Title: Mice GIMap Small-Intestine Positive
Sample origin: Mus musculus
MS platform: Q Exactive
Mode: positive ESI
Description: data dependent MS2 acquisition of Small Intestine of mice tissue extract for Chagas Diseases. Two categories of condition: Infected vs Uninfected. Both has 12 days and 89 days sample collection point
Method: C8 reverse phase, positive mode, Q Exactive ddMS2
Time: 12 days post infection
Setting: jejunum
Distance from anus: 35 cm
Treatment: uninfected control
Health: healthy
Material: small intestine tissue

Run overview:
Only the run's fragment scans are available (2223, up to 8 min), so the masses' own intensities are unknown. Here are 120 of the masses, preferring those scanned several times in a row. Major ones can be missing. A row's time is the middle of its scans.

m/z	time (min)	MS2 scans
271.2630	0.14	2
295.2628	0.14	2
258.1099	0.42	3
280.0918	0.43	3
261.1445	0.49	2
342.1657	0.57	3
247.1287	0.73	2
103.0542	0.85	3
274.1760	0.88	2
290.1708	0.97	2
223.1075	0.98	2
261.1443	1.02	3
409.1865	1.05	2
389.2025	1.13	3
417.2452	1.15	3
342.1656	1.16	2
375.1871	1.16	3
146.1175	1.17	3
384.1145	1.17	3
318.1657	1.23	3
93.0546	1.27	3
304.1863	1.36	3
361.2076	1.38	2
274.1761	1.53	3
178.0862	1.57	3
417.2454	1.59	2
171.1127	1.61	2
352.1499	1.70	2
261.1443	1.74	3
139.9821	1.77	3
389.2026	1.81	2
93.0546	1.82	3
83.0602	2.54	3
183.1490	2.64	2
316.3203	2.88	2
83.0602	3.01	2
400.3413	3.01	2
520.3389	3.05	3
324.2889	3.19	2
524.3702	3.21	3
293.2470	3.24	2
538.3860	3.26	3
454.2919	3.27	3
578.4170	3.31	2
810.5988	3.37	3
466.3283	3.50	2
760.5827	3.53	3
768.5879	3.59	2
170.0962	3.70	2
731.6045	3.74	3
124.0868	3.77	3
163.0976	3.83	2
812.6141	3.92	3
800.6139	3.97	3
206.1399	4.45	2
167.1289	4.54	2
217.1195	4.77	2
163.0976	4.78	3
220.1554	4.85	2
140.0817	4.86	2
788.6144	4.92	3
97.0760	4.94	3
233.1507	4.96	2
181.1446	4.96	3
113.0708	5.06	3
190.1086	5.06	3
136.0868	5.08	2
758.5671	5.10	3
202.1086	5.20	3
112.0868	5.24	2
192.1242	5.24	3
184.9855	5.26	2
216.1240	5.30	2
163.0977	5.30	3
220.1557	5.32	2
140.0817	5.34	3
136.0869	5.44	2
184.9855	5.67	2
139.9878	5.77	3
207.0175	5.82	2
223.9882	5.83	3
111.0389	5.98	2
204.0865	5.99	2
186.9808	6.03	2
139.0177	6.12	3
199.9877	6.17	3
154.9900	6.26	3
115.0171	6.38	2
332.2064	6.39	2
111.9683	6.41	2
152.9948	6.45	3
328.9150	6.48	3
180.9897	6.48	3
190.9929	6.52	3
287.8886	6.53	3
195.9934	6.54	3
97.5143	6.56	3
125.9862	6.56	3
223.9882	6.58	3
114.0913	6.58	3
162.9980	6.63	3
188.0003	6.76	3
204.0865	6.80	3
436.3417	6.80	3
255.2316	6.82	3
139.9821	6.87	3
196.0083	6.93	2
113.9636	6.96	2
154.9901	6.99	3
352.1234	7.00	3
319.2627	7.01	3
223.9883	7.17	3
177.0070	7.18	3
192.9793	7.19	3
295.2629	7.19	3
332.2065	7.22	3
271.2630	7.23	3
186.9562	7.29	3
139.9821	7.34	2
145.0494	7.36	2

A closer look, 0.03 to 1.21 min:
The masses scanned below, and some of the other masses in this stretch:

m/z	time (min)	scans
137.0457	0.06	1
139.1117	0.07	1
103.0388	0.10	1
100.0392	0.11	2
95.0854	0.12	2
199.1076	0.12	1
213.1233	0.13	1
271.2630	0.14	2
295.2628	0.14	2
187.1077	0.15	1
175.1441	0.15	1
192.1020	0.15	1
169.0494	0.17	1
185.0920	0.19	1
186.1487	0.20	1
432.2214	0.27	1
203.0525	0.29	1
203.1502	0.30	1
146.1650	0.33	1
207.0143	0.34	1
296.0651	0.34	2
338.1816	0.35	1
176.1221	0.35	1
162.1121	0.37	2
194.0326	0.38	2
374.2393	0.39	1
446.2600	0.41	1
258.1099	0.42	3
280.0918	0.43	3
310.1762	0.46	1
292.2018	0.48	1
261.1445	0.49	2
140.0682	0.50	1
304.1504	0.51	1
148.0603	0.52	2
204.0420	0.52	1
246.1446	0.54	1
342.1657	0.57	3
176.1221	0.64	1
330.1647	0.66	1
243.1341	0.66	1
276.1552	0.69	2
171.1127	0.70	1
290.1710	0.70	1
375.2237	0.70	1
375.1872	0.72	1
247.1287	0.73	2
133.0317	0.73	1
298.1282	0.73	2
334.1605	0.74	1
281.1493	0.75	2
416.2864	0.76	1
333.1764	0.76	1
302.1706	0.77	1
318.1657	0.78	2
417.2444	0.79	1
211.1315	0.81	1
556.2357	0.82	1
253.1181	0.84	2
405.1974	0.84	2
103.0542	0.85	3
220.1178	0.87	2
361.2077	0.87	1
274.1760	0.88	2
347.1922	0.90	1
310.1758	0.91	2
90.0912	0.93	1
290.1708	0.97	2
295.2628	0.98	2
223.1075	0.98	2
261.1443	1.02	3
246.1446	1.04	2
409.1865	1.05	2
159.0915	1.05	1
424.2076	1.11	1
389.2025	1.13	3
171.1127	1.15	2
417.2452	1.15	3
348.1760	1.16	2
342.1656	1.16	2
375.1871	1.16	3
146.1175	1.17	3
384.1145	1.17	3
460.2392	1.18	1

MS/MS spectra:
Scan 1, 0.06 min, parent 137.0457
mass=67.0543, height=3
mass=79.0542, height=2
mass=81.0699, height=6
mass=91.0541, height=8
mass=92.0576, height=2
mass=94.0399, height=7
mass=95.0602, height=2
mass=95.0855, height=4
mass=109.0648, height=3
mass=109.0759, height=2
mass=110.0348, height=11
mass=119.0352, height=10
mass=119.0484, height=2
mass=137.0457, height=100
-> C5H4N4O, seen as [M+H]+; assigned to Hypoxanthine, Oc1ncnc2nc[nH]c12.

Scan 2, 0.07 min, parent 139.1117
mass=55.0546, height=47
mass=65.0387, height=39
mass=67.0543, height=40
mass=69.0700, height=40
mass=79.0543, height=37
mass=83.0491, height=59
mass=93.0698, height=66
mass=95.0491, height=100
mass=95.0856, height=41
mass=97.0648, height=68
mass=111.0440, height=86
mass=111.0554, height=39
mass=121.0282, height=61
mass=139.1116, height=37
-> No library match. No confident formula. Mass differences fit C3H6 to 97.0648, C2H6O to 93.0698, C4H8 to 83.0491. Fragments with one fitting formula: 97.0648 C6H9O+, 95.0856 C7H11+, 95.0491 C6H7O+, 93.0698 C7H9+, 83.0491 C5H7O+, 79.0543 C6H7+, 69.0700 C5H9+, 67.0543 C5H7+, 65.0387 C5H5+, 55.0546 C4H7+.

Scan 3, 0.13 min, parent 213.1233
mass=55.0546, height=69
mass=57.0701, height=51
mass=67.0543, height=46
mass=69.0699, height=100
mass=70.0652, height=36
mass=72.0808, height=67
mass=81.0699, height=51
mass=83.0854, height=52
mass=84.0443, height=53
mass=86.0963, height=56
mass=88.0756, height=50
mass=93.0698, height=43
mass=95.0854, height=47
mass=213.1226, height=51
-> Tentatively Butabarbital, CCC(C)C1(CC)C(=O)N=C(O)NC1=O (C10H16N2O3, [M+H]+). (p = 0.64). Class: Diazines.
Annotated peaks: 55.0546 = C4H7+; 57.0701 = C4H9+; 67.0543 = C5H7+; 69.0699 = C5H9+; 70.0652 = C4H8N+; 72.0808 = C4H10N+; 81.0699 = C6H9+; 83.0854 = C6H11+; 84.0443 = C4H6NO+; 86.0963 = C5H12N+; 88.0756 = C4H10NO+; 93.0698 = C7H9+; 95.0854 = C7H11+; 213.1226 = C10H17N2O3+ (precursor)
Possible structures for C10H16N2O3 [M+H]+ (probability): 64% Butabarbital, CCC(C)C1(CC)C(=O)N=C(O)NC1=O; 9% Butobarbital, CCCCC1(CC)C(=O)NC(=O)NC1=O; 27% something else

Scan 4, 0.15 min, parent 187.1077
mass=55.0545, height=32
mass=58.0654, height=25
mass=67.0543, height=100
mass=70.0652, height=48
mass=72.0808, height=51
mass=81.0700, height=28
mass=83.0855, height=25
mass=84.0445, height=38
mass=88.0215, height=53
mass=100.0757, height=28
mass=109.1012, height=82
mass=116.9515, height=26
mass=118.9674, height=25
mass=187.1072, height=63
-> Best ion formula, uncertain: C8H15N2O3+. (p = 0.85).
Annotated peaks: 55.0545 = C4H7+; 58.0654 = C3H8N+; 67.0543 = C5H7+; 70.0652 = C4H8N+; 72.0808 = C4H10N+; 81.0700 = C6H9+; 83.0855 = C6H11+; 84.0445 = C4H6NO+; 100.0757 = C5H10NO+ loss of C3H5NO2; 187.1072 = C8H15N2O3+ (precursor)

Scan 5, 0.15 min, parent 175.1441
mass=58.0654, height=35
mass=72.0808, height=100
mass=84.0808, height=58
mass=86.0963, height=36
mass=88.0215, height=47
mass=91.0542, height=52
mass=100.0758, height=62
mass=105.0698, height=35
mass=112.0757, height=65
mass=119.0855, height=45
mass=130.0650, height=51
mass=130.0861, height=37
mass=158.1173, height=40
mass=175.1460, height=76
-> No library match. Ranked ion formulas (unconfirmed): C8H19N2O2+ 0.66. If right, neutral C8H18N2O2, [M+H]+. Under C8H19N2O2+: fragments: 158.1173 C8H16NO2+, 130.0861 C6H12NO2+, 112.0757 C6H10NO+, 100.0758 C5H10NO+, 91.0542 C7H7+, 86.0963 C5H12N+, 84.0808 C5H10N+, 72.0808 C4H10N+, 58.0654 C3H8N+. Mass differences fit NH3 to 158.1173, C2H7N to 130.0861, C3H9NO2 to 84.0808.

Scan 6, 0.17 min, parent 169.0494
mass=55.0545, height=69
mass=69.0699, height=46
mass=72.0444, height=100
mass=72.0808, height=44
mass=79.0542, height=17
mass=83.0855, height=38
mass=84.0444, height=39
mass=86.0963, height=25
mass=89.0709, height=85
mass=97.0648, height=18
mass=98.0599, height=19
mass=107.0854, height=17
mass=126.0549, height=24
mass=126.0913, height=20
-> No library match. No confident formula. Fragments with one fitting formula: 97.0648 C6H9O+, 89.0709 C3H9N2O+, 79.0542 C6H7+, 55.0545 C4H7+.

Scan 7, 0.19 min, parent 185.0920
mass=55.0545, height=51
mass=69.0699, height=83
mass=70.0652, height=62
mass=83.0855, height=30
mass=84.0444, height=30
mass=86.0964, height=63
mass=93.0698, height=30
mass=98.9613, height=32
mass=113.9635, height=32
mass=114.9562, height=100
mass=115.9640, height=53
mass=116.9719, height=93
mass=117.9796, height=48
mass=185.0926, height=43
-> Best ion formula, uncertain: C8H13N2O3+. (p = 0.66).
Annotated peaks: 55.0545 = C4H7+; 69.0699 = C5H9+; 70.0652 = C4H8N+; 83.0855 = C6H11+; 84.0444 = C4H6NO+; 86.0964 = C5H12N+ loss of C3HNO3; 93.0698 = C7H9+ loss of CH4N2O3; 185.0926 = C8H13N2O3+ (precursor)

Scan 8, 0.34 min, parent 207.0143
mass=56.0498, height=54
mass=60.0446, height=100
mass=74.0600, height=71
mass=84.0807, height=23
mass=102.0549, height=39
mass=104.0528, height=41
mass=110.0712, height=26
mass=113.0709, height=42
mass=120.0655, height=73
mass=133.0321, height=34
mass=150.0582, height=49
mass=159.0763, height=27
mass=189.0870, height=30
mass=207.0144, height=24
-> Best ion formula, uncertain: C5H9KN2NaO3+. This ion alone may not settle the call. (p = 0.61).
Annotated peaks: 56.0498 = C3H6N+; 60.0446 = C2H6NO+; 74.0600 = C3H8NO+; 102.0549 = C4H8NO2+; 207.0144 = C5H9KN2NaO3+ (precursor)

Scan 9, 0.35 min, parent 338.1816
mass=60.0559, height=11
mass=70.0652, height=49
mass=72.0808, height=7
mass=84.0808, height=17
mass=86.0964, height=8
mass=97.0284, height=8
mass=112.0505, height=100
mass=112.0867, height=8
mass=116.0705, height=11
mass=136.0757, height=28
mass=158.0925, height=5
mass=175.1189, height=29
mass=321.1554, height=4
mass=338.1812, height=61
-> Tentatively Kyotorphin, N=C(N)NCCCC(NC(=O)C(N)Cc1ccc(O)cc1)C(=O)O or a related isomer (C15H23N5O4, [M+H]+). (p = 0.51). Class: Carboxylic acids and derivatives.
Annotated peaks: 70.0652 = C4H8N+; 72.0808 = C4H10N+; 84.0808 = C5H10N+; 86.0964 = C5H12N+; 97.0284 = C5H5O2+; 112.0505 = C4H6N3O+; 112.0867 = C5H10N3+; 116.0705 = C5H10NO2+; 136.0757 = C8H10NO+; 158.0925 = C6H12N3O2+; 175.1189 = C6H15N4O2+; 321.1554 = C15H21N4O4+ loss of NH3; 338.1812 = C15H24N5O4+ (precursor)
Possible structures for C15H23N5O4 [M+H]+ (probability): 38% Kyotorphin, N=C(N)NCCCC(NC(=O)C(N)Cc1ccc(O)cc1)C(=O)O; 35% Arginyltyrosine, N=C(N)NCCCC(N)C(=O)NC(Cc1ccc(O)cc1)C(=O)O; 27% something else

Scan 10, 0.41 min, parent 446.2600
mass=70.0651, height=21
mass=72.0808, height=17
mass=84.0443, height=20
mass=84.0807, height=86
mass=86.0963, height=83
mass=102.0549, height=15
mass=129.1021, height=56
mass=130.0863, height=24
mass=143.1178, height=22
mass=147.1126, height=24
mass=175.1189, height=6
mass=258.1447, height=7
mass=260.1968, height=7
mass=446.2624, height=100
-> Ion C19H36N5O7+, likely [M+H]+ of C19H35N5O7; structure open. (p = 0.88).
Annotated peaks: 70.0651 = C4H8N+; 72.0808 = C4H10N+; 84.0443 = C4H6NO+; 84.0807 = C5H10N+; 86.0963 = C5H12N+; 102.0549 = C4H8NO2+; 129.1021 = C6H13N2O+; 130.0863 = C6H12NO2+; 143.1178 = C7H15N2O+; 147.1126 = C6H15N2O2+; 175.1189 = C6H15N4O2+; 258.1447 = C11H20N3O4+; 260.1968 = C12H26N3O3+; 446.2624 = C19H36N5O7+ (precursor)

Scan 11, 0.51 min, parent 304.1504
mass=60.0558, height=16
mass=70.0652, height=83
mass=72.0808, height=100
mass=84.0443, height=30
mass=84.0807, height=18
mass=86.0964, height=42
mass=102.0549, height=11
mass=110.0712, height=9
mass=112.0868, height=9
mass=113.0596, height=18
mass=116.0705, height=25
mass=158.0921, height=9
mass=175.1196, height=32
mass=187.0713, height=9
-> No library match. Ranked ion formulas (unconfirmed): C12H22N3O6+ 0.35. Fragments with one fitting formula: 158.0921 C6H12N3O2+, 116.0705 C5H10NO2+, 113.0596 C6H9O2+, 112.0868 C5H10N3+, 110.0712 C5H8N3+, 102.0549 C4H8NO2+, 86.0964 C5H12N+, 84.0807 C5H10N+, 84.0443 C4H6NO+, 72.0808 C4H10N+, 70.0652 C4H8N+.

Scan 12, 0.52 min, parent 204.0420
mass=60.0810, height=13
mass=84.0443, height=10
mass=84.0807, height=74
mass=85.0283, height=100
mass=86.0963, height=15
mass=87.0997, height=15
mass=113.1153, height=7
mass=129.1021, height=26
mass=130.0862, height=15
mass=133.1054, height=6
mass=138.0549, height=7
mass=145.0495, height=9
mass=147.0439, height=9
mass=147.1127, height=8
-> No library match. No confident formula. Fragments with one fitting formula: 138.0549 C7H8NO2+, 85.0283 C4H5O2+, 84.0807 C5H10N+, 84.0443 C4H6NO+, 60.0810 C3H10N+.

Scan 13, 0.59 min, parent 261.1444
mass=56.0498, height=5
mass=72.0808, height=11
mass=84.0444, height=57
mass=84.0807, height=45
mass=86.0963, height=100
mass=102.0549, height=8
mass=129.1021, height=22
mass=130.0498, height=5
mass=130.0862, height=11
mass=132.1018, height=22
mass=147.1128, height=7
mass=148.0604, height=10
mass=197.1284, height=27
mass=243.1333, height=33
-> Ion C11H21N2O5+, likely [M+H]+ of C11H20N2O5; structure open. (p = 0.91). Class: Carboxylic acids and derivatives.
Annotated peaks: 56.0498 = C3H6N+; 72.0808 = C4H10N+; 84.0444 = C4H6NO+; 84.0807 = C5H10N+; 86.0963 = C5H12N+; 102.0549 = C4H8NO2+; 129.1021 = C6H13N2O+; 130.0498 = C5H8NO3+; 130.0862 = C6H12NO2+; 132.1018 = C6H14NO2+; 147.1128 = C6H15N2O2+; 148.0604 = C5H10NO4+; 197.1284 = C10H17N2O2+ loss of CH2O2 + H2O; 243.1333 = C11H19N2O4+ loss of H2O
Possible structures for C11H20N2O5 [M+H]+ (probability): 16% Isoleucylglutamate, CCC(C)C(N)C(=O)NC(CCC(=O)O)C(=O)O; 8% Leu-Glu, CC(C)CC(N)C(=O)NC(CCC(=O)O)C(=O)O; 76% something else

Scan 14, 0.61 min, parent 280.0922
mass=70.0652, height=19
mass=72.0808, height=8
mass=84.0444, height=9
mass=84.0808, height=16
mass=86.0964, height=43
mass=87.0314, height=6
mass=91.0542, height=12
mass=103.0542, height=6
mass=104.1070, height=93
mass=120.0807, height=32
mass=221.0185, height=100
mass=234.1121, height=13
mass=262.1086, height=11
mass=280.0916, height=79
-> [M+Na]+ of C8H20NO6P, probably Glycero-3-phosphocholine, C[N+](C)(C)CCOP(=O)([O-])OCC(O)CO. (p = 0.82). Class: Glycerophospholipids.
Annotated peaks: 70.0652 = C4H8N+; 72.0808 = C4H10N+; 84.0444 = C4H6NO+; 84.0808 = C5H10N+; 86.0964 = C5H12N+; 91.0542 = C7H7+; 103.0542 = C8H7+; 104.1070 = C5H14NO+ choline; 120.0807 = C8H10N+; 221.0185 = C5H11NaO6P+ (*CCOP(=O)([O-])OCC(O)CO); 280.0916 = C8H20NNaO6P+ (precursor)
Possible structures for C8H20NO6P [M+Na]+ (probability): 82% Glycero-3-phosphocholine, C[N+](C)(C)CCOP(=O)([O-])OCC(O)CO; 4% beta-glycerylphosphocholine, C[N+](C)(C)CCOP(=O)([O-])OC(CO)CO; 14% something else

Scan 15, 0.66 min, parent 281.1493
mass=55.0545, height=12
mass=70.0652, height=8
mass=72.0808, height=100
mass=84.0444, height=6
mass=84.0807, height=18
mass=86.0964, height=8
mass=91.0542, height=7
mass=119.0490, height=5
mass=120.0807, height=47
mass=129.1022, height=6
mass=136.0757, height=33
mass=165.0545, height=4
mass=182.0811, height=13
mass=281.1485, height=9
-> Formula C14H20N2O4, ion [M+H]+. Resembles Val-Tyr (CC(C)C(N)C(=O)NC(Cc1ccc(O)cc1)C(=O)O) but not peak for peak; possibly an isomer. Belongs to Carboxylic acids and derivatives.
Annotated peaks: 55.0545 = C4H7+; 72.0808 = C4H10N+; 91.0542 = C7H7+; 119.0490 = C8H7O+; 136.0757 = C8H10NO+; 165.0545 = C9H9O3+; 182.0811 = C9H12NO3+ loss of C5H9NO; 281.1485 = C14H21N2O4+ (precursor)

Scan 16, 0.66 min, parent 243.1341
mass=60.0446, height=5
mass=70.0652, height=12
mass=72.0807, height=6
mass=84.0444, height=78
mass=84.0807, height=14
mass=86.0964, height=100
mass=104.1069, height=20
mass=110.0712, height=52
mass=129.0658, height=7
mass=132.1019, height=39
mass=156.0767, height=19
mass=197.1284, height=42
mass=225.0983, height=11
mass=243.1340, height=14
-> The ion is C11H19N2O4+. (p = 1.00). Class: Carboxylic acids and derivatives.
Annotated peaks: 60.0446 = C2H6NO+; 70.0652 = C4H8N+; 72.0807 = C4H10N+; 84.0444 = C4H6NO+; 84.0807 = C5H10N+; 86.0964 = C5H12N+; 104.1069 = C5H14NO+; 129.0658 = C5H9N2O2+; 132.1019 = C6H14NO2+; 197.1284 = C10H17N2O2+ loss of CH2O2; 243.1340 = C11H19N2O4+ (precursor)

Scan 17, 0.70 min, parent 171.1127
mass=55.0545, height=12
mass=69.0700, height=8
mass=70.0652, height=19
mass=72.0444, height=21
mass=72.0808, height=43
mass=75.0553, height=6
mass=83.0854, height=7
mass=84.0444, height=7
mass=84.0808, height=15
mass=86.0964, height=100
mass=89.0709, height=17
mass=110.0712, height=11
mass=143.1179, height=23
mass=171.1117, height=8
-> The ion is C8H15N2O2+. (p = 1.00).
Annotated peaks: 55.0545 = C4H7+; 69.0700 = C5H9+; 70.0652 = C4H8N+; 72.0444 = C3H6NO+ loss of C5H9NO; 72.0808 = C4H10N+ loss of C4H5NO2; 75.0553 = C2H7N2O+ loss of C6H8O; 83.0854 = C6H11+ loss of C2H4N2O2; 84.0444 = C4H6NO+ loss of C4H9NO; 84.0808 = C5H10N+ loss of C3H5NO2; 86.0964 = C5H12N+ loss of C3H3NO2; 89.0709 = C3H9N2O+ loss of C5H6O; 143.1179 = C7H15N2O+ loss of CO; 171.1117 = C8H15N2O2+ (precursor)

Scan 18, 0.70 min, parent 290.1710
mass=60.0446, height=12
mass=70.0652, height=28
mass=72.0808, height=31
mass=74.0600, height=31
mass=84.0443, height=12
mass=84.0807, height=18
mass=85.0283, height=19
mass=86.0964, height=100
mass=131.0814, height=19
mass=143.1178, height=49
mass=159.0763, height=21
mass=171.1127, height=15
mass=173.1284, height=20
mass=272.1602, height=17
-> Ion C12H24N3O5+, likely [M+H]+ of C12H23N3O5; structure open. (p = 0.99).
Annotated peaks: 60.0446 = C2H6NO+; 70.0652 = C4H8N+; 72.0808 = C4H10N+; 74.0600 = C3H8NO+; 84.0443 = C4H6NO+; 84.0807 = C5H10N+; 85.0283 = C4H5O2+; 86.0964 = C5H12N+; 131.0814 = C5H11N2O2+; 143.1178 = C7H15N2O+; 159.0763 = C6H11N2O3+; 171.1127 = C8H15N2O2+; 173.1284 = C8H17N2O2+; 272.1602 = C12H22N3O4+ loss of H2O
Possible structures for C12H23N3O5 [M+H]+ (probability): 8% Gly-Thr-Ile, CCC(C)C(NC(=O)C(NC(=O)CN)C(C)O)C(=O)O; 4% Ser-Ala-Ile, CCC(C)C(NC(=O)C(C)NC(=O)C(N)CO)C(=O)O; 4% Gly-Ile-Thr, CCC(C)C(NC(=O)CN)C(=O)NC(C(=O)O)C(C)O; 84% something else

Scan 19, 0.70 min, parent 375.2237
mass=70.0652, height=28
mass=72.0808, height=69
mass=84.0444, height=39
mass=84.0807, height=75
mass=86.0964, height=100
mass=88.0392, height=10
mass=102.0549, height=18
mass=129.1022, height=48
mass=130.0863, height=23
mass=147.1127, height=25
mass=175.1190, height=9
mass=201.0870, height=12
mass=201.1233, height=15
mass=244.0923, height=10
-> Ion C16H31N4O6+, likely [M+H]+ of C16H30N4O6; structure open. (p = 0.87). Class: Polypeptides.
Annotated peaks: 70.0652 = C4H8N+; 72.0808 = C4H10N+; 84.0444 = C4H6NO+; 84.0807 = C5H10N+; 86.0964 = C5H12N+; 88.0392 = C3H6NO2+; 102.0549 = C4H8NO2+; 129.1022 = C6H13N2O+; 130.0863 = C6H12NO2+; 147.1127 = C6H15N2O2+; 175.1190 = C6H15N4O2+; 201.0870 = C8H13N2O4+; 201.1233 = C9H17N2O3+; 244.0923 = C9H14N3O5+
Possible structures for C16H30N4O6 [M+H]+ (probability): 27% aspartylleucyllysine, CC(C)CC(NC(=O)C(N)CC(=O)O)C(=O)NC(CCCCN)C(=O)O; 6% aspartylisoleucyllysine, CCC(C)C(NC(=O)C(N)CC(=O)O)C(=O)NC(CCCCN)C(=O)O; 4% leucylaspartyllysine, CC(C)CC(N)C(=O)NC(CC(=O)O)C(=O)NC(CCCCN)C(=O)O; 63% something else

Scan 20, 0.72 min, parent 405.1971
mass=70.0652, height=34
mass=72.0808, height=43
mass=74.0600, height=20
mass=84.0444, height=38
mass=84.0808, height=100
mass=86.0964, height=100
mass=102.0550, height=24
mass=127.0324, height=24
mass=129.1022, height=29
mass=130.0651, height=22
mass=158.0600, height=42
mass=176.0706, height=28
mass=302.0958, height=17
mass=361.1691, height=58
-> Ion C16H29N4O8+, likely [M+H]+ of C16H28N4O8; structure open. (p = 0.95). Class: Polypeptides.
Annotated peaks: 70.0652 = C4H8N+; 72.0808 = C4H10N+; 74.0600 = C3H8NO+; 84.0444 = C4H6NO+; 84.0808 = C5H10N+; 86.0964 = C5H12N+; 102.0550 = C4H8NO2+; 129.1022 = C6H13N2O+; 130.0651 = C9H8N+; 158.0600 = C10H8NO+; 176.0706 = C10H10NO2+

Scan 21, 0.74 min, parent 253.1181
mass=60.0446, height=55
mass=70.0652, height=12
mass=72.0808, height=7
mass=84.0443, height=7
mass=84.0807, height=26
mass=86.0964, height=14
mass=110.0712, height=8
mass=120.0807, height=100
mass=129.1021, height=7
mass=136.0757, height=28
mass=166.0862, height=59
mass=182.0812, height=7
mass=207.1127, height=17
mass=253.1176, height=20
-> Formula C12H16N2O4, ion [M+H]+. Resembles Ser-phe (NC(CO)C(=O)NC(Cc1ccccc1)C(=O)O) but not peak for peak; possibly an isomer. Belongs to Organic acids and derivatives > Carboxylic acids and derivatives.
Annotated peaks: 60.0446 = C2H6NO+; 70.0652 = C4H8N+; 72.0808 = C4H10N+; 84.0443 = C4H6NO+; 84.0807 = C5H10N+; 86.0964 = C5H12N+; 120.0807 = C8H10N+; 129.1021 = C6H13N2O+; 136.0757 = C8H10NO+; 166.0862 = C9H12NO2+ loss of C3H5NO2; 207.1127 = C11H15N2O2+ loss of CH2O2; 253.1176 = C12H17N2O4+ (precursor)

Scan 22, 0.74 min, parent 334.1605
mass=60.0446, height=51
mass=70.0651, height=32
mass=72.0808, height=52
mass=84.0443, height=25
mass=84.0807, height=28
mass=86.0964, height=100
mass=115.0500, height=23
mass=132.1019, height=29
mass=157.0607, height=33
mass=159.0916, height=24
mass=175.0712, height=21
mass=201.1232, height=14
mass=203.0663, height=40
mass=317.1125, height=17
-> Tentatively Ser-Asp-Ile, CCC(C)C(NC(=O)C(CC(=O)O)NC(=O)C(N)CO)C(=O)O or a related isomer (C13H23N3O7, [M+H]+). (p = 0.51). Class: Polypeptides.
Annotated peaks: 60.0446 = C2H6NO+; 70.0651 = C4H8N+; 72.0808 = C4H10N+; 84.0443 = C4H6NO+; 84.0807 = C5H10N+; 86.0964 = C5H12N+; 115.0500 = C4H7N2O2+; 132.1019 = C6H14NO2+; 157.0607 = C6H9N2O3+; 159.0916 = C10H11N2+; 175.0712 = C6H11N2O4+; 201.1232 = C9H17N2O3+; 203.0663 = C7H11N2O5+
Possible structures for C13H23N3O7 [M+H]+ (probability): 28% Ser-Asp-Ile, CCC(C)C(NC(=O)C(CC(=O)O)NC(=O)C(N)CO)C(=O)O; 7% Ser-Asp-Leu, CC(C)CC(NC(=O)C(CC(=O)O)NC(=O)C(N)CO)C(=O)O; 65% something else

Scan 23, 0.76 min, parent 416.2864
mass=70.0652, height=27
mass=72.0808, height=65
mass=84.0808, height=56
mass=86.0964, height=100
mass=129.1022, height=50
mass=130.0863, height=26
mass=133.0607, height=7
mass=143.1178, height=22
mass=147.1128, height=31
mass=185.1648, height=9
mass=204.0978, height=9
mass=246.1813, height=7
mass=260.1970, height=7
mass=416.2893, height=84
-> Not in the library, but it fragments like leucylvalyllysine (CC(C)CC(N)C(=O)NC(C(=O)NC(CCCCN)C(=O)O)C(C)C) offset by +57.0215 = +C2H3NO. Formula C19H37N5O5, [M+H]+. The scaffold is a hypothesis.
Annotated peaks: 70.0652 = C4H8N+; 72.0808 = C4H10N+; 84.0808 = C5H10N+; 86.0964 = C5H12N+; 129.1022 = C6H13N2O+; 130.0863 = C6H12NO2+; 133.0607 = C4H9N2O3+; 143.1178 = C7H15N2O+; 147.1128 = C6H15N2O2+; 185.1648 = C10H21N2O+; 204.0978 = C7H14N3O4+; 246.1813 = C11H24N3O3+; 260.1970 = C12H26N3O3+; 416.2893 = C19H38N5O5+ (precursor)

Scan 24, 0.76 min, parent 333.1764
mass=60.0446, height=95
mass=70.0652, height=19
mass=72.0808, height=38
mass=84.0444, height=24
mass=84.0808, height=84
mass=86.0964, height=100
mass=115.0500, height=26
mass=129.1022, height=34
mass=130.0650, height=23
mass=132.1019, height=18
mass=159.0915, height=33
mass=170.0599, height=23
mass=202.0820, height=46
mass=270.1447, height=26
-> Ion C13H25N4O6+, likely [M+H]+ of C13H24N4O6; structure open. (p = 1.00). Class: Polypeptides.
Annotated peaks: 60.0446 = C2H6NO+; 70.0652 = C4H8N+; 72.0808 = C4H10N+; 84.0444 = C4H6NO+; 84.0808 = C5H10N+; 86.0964 = C5H12N+; 115.0500 = C4H7N2O2+; 129.1022 = C6H13N2O+; 130.0650 = C9H8N+; 132.1019 = C6H14NO2+; 159.0915 = C10H11N2+; 170.0599 = C11H8NO+; 202.0820 = C7H12N3O4+; 270.1447 = C12H20N3O4+ loss of CH5NO2
Possible structures for C13H24N4O6 [M+H]+ (probability): 7% CCC(C)C(NC(=O)CNC(=O)CNC(=O)C(N)CO)C(=O)O (in silico); 6% CC(C)CC(NC(=O)CNC(=O)CNC(=O)C(N)CO)C(=O)O (in silico); 4% Ser-Asn-Ile, CCC(C)C(NC(=O)C(CC(N)=O)NC(=O)C(N)CO)C(=O)O; 4% Ser-Asn-Leu, CC(C)CC(NC(=O)C(CC(N)=O)NC(=O)C(N)CO)C(=O)O; 79% something else

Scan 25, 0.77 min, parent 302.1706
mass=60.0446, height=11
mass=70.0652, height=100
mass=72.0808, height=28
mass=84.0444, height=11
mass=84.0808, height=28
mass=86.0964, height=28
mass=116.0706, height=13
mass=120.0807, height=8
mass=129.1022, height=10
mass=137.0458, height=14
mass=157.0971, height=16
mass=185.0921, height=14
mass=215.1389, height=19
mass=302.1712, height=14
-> Ion C13H24N3O5+, likely [M+H]+ of C13H23N3O5; structure open. (p = 0.99). Class: Carboxylic acids and derivatives.
Annotated peaks: 60.0446 = C2H6NO+; 70.0652 = C4H8N+; 72.0808 = C4H10N+; 84.0444 = C4H6NO+; 84.0808 = C5H10N+; 86.0964 = C5H12N+; 116.0706 = C5H10NO2+; 120.0807 = C8H10N+; 129.1022 = C6H13N2O+; 157.0971 = C7H13N2O2+; 185.0921 = C8H13N2O3+; 215.1389 = C10H19N2O3+ loss of C3H5NO2; 302.1712 = C13H24N3O5+ (precursor)
Possible structures for C13H23N3O5 [M+H]+ (probability): 15% Ser-Pro-Val, CC(C)C(NC(=O)C1CCCN1C(=O)C(N)CO)C(=O)O; 10% Ser-Val-Pro, CC(C)C(NC(=O)C(N)CO)C(=O)N1CCCC1C(=O)O; 7% Pro-Ser-Val, CC(C)C(NC(=O)C(CO)NC(=O)C1CCCN1)C(=O)O; 68% something else

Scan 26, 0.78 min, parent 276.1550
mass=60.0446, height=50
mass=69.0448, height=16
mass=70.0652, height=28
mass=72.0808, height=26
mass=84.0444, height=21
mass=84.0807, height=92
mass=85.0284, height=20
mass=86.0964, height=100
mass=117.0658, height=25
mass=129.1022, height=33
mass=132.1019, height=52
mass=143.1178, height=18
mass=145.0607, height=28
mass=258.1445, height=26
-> Ion C11H22N3O5+, likely [M+H]+ of C11H21N3O5; structure open. (p = 0.93). Class: Carboxylic acids and derivatives.
Annotated peaks: 60.0446 = C2H6NO+; 69.0448 = C3H5N2+; 70.0652 = C4H8N+; 72.0808 = C4H10N+; 84.0444 = C4H6NO+; 84.0807 = C5H10N+; 85.0284 = C4H5O2+; 86.0964 = C5H12N+; 117.0658 = C4H9N2O2+; 129.1022 = C6H13N2O+; 132.1019 = C6H14NO2+; 143.1178 = C7H15N2O+; 145.0607 = C5H9N2O3+; 258.1445 = C11H20N3O4+ loss of H2O
Possible structures for C11H21N3O5 [M+H]+ (probability): 45% Ser-Gly-Leu, CC(C)CC(NC(=O)CNC(=O)C(N)CO)C(=O)O; 5% Ser-Gly-Ile, CCC(C)C(NC(=O)CNC(=O)C(N)CO)C(=O)O; 50% something else

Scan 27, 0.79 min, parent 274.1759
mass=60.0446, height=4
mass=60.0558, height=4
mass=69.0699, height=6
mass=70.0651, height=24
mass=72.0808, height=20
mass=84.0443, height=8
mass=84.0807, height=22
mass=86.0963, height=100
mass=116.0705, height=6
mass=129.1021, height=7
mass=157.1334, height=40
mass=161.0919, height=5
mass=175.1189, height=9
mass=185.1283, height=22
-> Ion C12H24N3O4+, likely [M+H]+ of C12H23N3O4; structure open. (p = 0.99). Class: Polypeptides.
Annotated peaks: 69.0699 = C5H9+; 70.0651 = C4H8N+; 72.0808 = C4H10N+; 84.0443 = C4H6NO+; 84.0807 = C5H10N+; 86.0963 = C5H12N+; 116.0705 = C5H10NO2+; 129.1021 = C6H13N2O+; 157.1334 = C8H17N2O+; 161.0919 = C6H13N2O3+; 185.1283 = C9H17N2O2+ loss of C3H7NO2
Possible structures for C12H23N3O4 [M+H]+ (probability): 15% Ile-Ala-Ala, CCC(C)C(N)C(=O)NC(C)C(=O)NC(C)C(=O)O; 11% Leu-Ala-Ala, CC(C)CC(N)C(=O)NC(C)C(=O)NC(C)C(=O)O; 74% something else

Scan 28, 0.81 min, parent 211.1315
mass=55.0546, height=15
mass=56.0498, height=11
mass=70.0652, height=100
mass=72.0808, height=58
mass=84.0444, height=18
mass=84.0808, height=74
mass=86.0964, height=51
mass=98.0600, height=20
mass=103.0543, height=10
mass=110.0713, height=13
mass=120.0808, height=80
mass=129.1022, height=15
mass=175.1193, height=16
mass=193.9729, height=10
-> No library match. No confident formula. Fragments with one fitting formula: 110.0713 C5H8N3+, 86.0964 C5H12N+, 72.0808 C4H10N+, 55.0546 C4H7+.

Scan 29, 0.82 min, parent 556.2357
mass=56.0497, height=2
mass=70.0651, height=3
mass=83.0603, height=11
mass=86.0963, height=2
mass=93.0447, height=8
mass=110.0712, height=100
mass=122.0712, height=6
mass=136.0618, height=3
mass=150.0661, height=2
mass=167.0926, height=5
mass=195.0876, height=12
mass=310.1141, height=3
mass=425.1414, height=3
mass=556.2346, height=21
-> Ion C22H34N7O10+, likely [M+H]+ of C22H33N7O10; structure open. (p = 0.99). Class: Polypeptides.
Annotated peaks: 83.0603 = C4H7N2+; 93.0447 = C5H5N2+; 110.0712 = C5H8N3+; 122.0712 = C6H8N3+; 167.0926 = C7H11N4O+; 195.0876 = C8H11N4O2+; 556.2346 = C22H34N7O10+ (precursor)
Possible structures for C22H33N7O10 [M+H]+ (probability): 8% CC(C)CC(NC(=O)C(CC(=O)O)NC(=O)C(CC(=O)O)NC(=O)CNC(=O)C(N)Cc1cnc[nH]1)C(=O)O (in silico); 6% CCC(C)C(NC(=O)C(CC(=O)O)NC(=O)C(CC(=O)O)NC(=O)CNC(=O)C(N)Cc1cnc[nH]1)C(=O)O (in silico); 86% something else

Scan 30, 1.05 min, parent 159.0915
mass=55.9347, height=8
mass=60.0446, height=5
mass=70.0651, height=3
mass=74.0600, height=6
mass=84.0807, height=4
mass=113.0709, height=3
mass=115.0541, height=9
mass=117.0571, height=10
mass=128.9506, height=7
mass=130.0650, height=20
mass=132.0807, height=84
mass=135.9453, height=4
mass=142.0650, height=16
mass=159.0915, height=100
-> Ion C10H11N2+, likely [M+H]+ of C10H10N2; structure open. (p = 0.78).
Annotated peaks: 70.0651 = C4H8N+ loss of C6H3N; 115.0541 = C9H7+ loss of CH4N2; 117.0571 = C8H7N+•; 130.0650 = C9H8N+ loss of CH3N; 132.0807 = C9H10N+ loss of HCN; 142.0650 = C10H8N+ loss of NH3; 159.0915 = C10H11N2+ (precursor)
Possible structures for C10H10N2 [M+H]+ (probability): 14% 1,2,3,4-tetrahydropyrrolo[2,3-b]indole, c1ccc2c3c([nH]c2c1)NCC3; 86% something else

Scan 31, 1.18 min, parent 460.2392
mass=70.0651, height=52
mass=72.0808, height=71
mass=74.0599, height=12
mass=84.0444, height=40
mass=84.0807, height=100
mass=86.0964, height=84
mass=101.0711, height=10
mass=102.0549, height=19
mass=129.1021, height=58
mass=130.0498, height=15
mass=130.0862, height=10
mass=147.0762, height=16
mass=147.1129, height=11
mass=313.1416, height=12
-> Ion C19H34N5O8+, likely [M+H]+ of C19H33N5O8; structure open. (p = 0.88).
Annotated peaks: 70.0651 = C4H8N+; 72.0808 = C4H10N+; 74.0599 = C3H8NO+; 84.0444 = C4H6NO+; 84.0807 = C5H10N+; 86.0964 = C5H12N+; 101.0711 = C4H9N2O+; 102.0549 = C4H8NO2+; 129.1021 = C6H13N2O+; 130.0498 = C5H8NO3+; 130.0862 = C6H12NO2+; 147.0762 = C5H11N2O3+; 147.1129 = C6H15N2O2+; 313.1416 = C17H19N3O3+•

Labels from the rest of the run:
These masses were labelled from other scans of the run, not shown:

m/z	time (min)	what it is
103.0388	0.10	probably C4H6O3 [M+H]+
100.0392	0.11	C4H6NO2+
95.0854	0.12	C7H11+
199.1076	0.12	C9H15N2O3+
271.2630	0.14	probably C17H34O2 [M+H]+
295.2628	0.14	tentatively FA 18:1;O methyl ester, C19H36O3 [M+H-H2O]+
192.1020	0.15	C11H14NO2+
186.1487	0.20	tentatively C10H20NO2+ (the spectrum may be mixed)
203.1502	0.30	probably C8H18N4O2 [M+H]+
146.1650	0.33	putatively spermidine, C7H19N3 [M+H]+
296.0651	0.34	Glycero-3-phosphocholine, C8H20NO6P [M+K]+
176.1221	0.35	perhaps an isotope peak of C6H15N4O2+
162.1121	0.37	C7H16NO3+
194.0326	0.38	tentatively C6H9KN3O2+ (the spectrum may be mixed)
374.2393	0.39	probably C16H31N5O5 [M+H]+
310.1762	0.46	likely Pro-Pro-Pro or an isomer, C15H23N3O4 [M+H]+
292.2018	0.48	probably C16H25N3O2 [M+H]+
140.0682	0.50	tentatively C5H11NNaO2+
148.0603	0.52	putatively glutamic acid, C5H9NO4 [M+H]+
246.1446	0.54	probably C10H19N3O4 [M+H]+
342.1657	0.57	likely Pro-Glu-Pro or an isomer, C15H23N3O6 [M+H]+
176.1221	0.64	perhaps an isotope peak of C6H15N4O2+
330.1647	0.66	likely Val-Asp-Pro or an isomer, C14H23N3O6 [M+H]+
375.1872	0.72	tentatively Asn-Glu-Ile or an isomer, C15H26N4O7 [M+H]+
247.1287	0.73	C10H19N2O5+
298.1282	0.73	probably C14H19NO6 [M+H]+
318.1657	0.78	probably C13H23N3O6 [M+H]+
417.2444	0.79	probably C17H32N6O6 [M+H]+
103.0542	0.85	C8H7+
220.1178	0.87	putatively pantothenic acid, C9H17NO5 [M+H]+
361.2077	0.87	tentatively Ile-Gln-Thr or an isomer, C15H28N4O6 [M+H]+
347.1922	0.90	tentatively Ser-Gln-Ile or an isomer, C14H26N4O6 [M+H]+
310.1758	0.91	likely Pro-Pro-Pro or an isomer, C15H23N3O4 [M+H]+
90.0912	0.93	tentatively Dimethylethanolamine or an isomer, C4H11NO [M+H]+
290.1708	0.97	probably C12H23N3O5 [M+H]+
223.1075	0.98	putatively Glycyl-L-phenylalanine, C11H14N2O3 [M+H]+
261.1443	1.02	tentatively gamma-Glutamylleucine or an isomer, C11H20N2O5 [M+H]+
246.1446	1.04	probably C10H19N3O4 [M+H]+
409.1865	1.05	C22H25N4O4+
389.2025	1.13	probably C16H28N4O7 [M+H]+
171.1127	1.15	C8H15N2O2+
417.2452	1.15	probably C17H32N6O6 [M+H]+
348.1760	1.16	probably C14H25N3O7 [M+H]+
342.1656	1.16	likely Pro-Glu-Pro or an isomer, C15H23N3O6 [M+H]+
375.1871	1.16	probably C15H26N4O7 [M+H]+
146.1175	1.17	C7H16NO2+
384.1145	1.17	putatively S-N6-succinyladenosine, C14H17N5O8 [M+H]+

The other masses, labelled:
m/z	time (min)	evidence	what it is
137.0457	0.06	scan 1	likely Hypoxanthine, C5H4N4O [M+H]+
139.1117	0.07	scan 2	unassigned
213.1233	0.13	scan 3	tentatively Butabarbital, C10H16N2O3 [M+H]+
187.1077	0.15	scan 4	tentatively C8H15N2O3+
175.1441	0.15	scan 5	unassigned
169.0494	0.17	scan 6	unassigned
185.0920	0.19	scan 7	tentatively C8H13N2O3+
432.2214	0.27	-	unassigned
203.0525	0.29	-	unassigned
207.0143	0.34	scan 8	tentatively C5H9KN2NaO3+
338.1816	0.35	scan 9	tentatively Kyotorphin or an isomer, C15H23N5O4 [M+H]+
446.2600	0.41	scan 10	probably C19H35N5O7 [M+H]+
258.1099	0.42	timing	probably [M+H]+ of the molecule that gives 280.0918 (likely Glycero-3-phosphocholine)
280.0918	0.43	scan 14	likely Glycero-3-phosphocholine, C8H20NO6P [M+Na]+
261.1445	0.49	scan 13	probably C11H20N2O5 [M+H]+
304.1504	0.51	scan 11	unassigned
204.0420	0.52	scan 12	unassigned
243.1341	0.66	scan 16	C11H19N2O4+
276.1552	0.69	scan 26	probably C11H21N3O5 [M+H]+
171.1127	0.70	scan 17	C8H15N2O2+
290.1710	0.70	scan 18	probably C12H23N3O5 [M+H]+
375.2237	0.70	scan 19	probably C16H30N4O6 [M+H]+
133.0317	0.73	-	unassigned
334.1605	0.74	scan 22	tentatively Ser-Asp-Ile or an isomer, C13H23N3O7 [M+H]+
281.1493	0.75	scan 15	tentatively Val-Tyr or an isomer, C14H20N2O4 [M+H]+
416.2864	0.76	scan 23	probably C19H37N5O5 [M+H]+
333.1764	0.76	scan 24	probably C13H24N4O6 [M+H]+
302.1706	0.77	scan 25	probably C13H23N3O5 [M+H]+
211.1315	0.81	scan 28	unassigned
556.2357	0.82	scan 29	probably C22H33N7O10 [M+H]+
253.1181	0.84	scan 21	tentatively Ser-phe or an isomer, C12H16N2O4 [M+H]+
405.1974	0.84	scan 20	probably C16H28N4O8 [M+H]+
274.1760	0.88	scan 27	probably C12H23N3O4 [M+H]+
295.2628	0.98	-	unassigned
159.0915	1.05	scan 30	probably C10H10N2 [M+H]+
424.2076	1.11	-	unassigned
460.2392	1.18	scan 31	probably C19H33N5O8 [M+H]+

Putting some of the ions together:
- At 0.43 min, 2 masses probably come from one molecule, likely Glycero-3-phosphocholine (C8H20NO6P): 280.0918 [M+Na]+ and 258.1099 [M+H]+.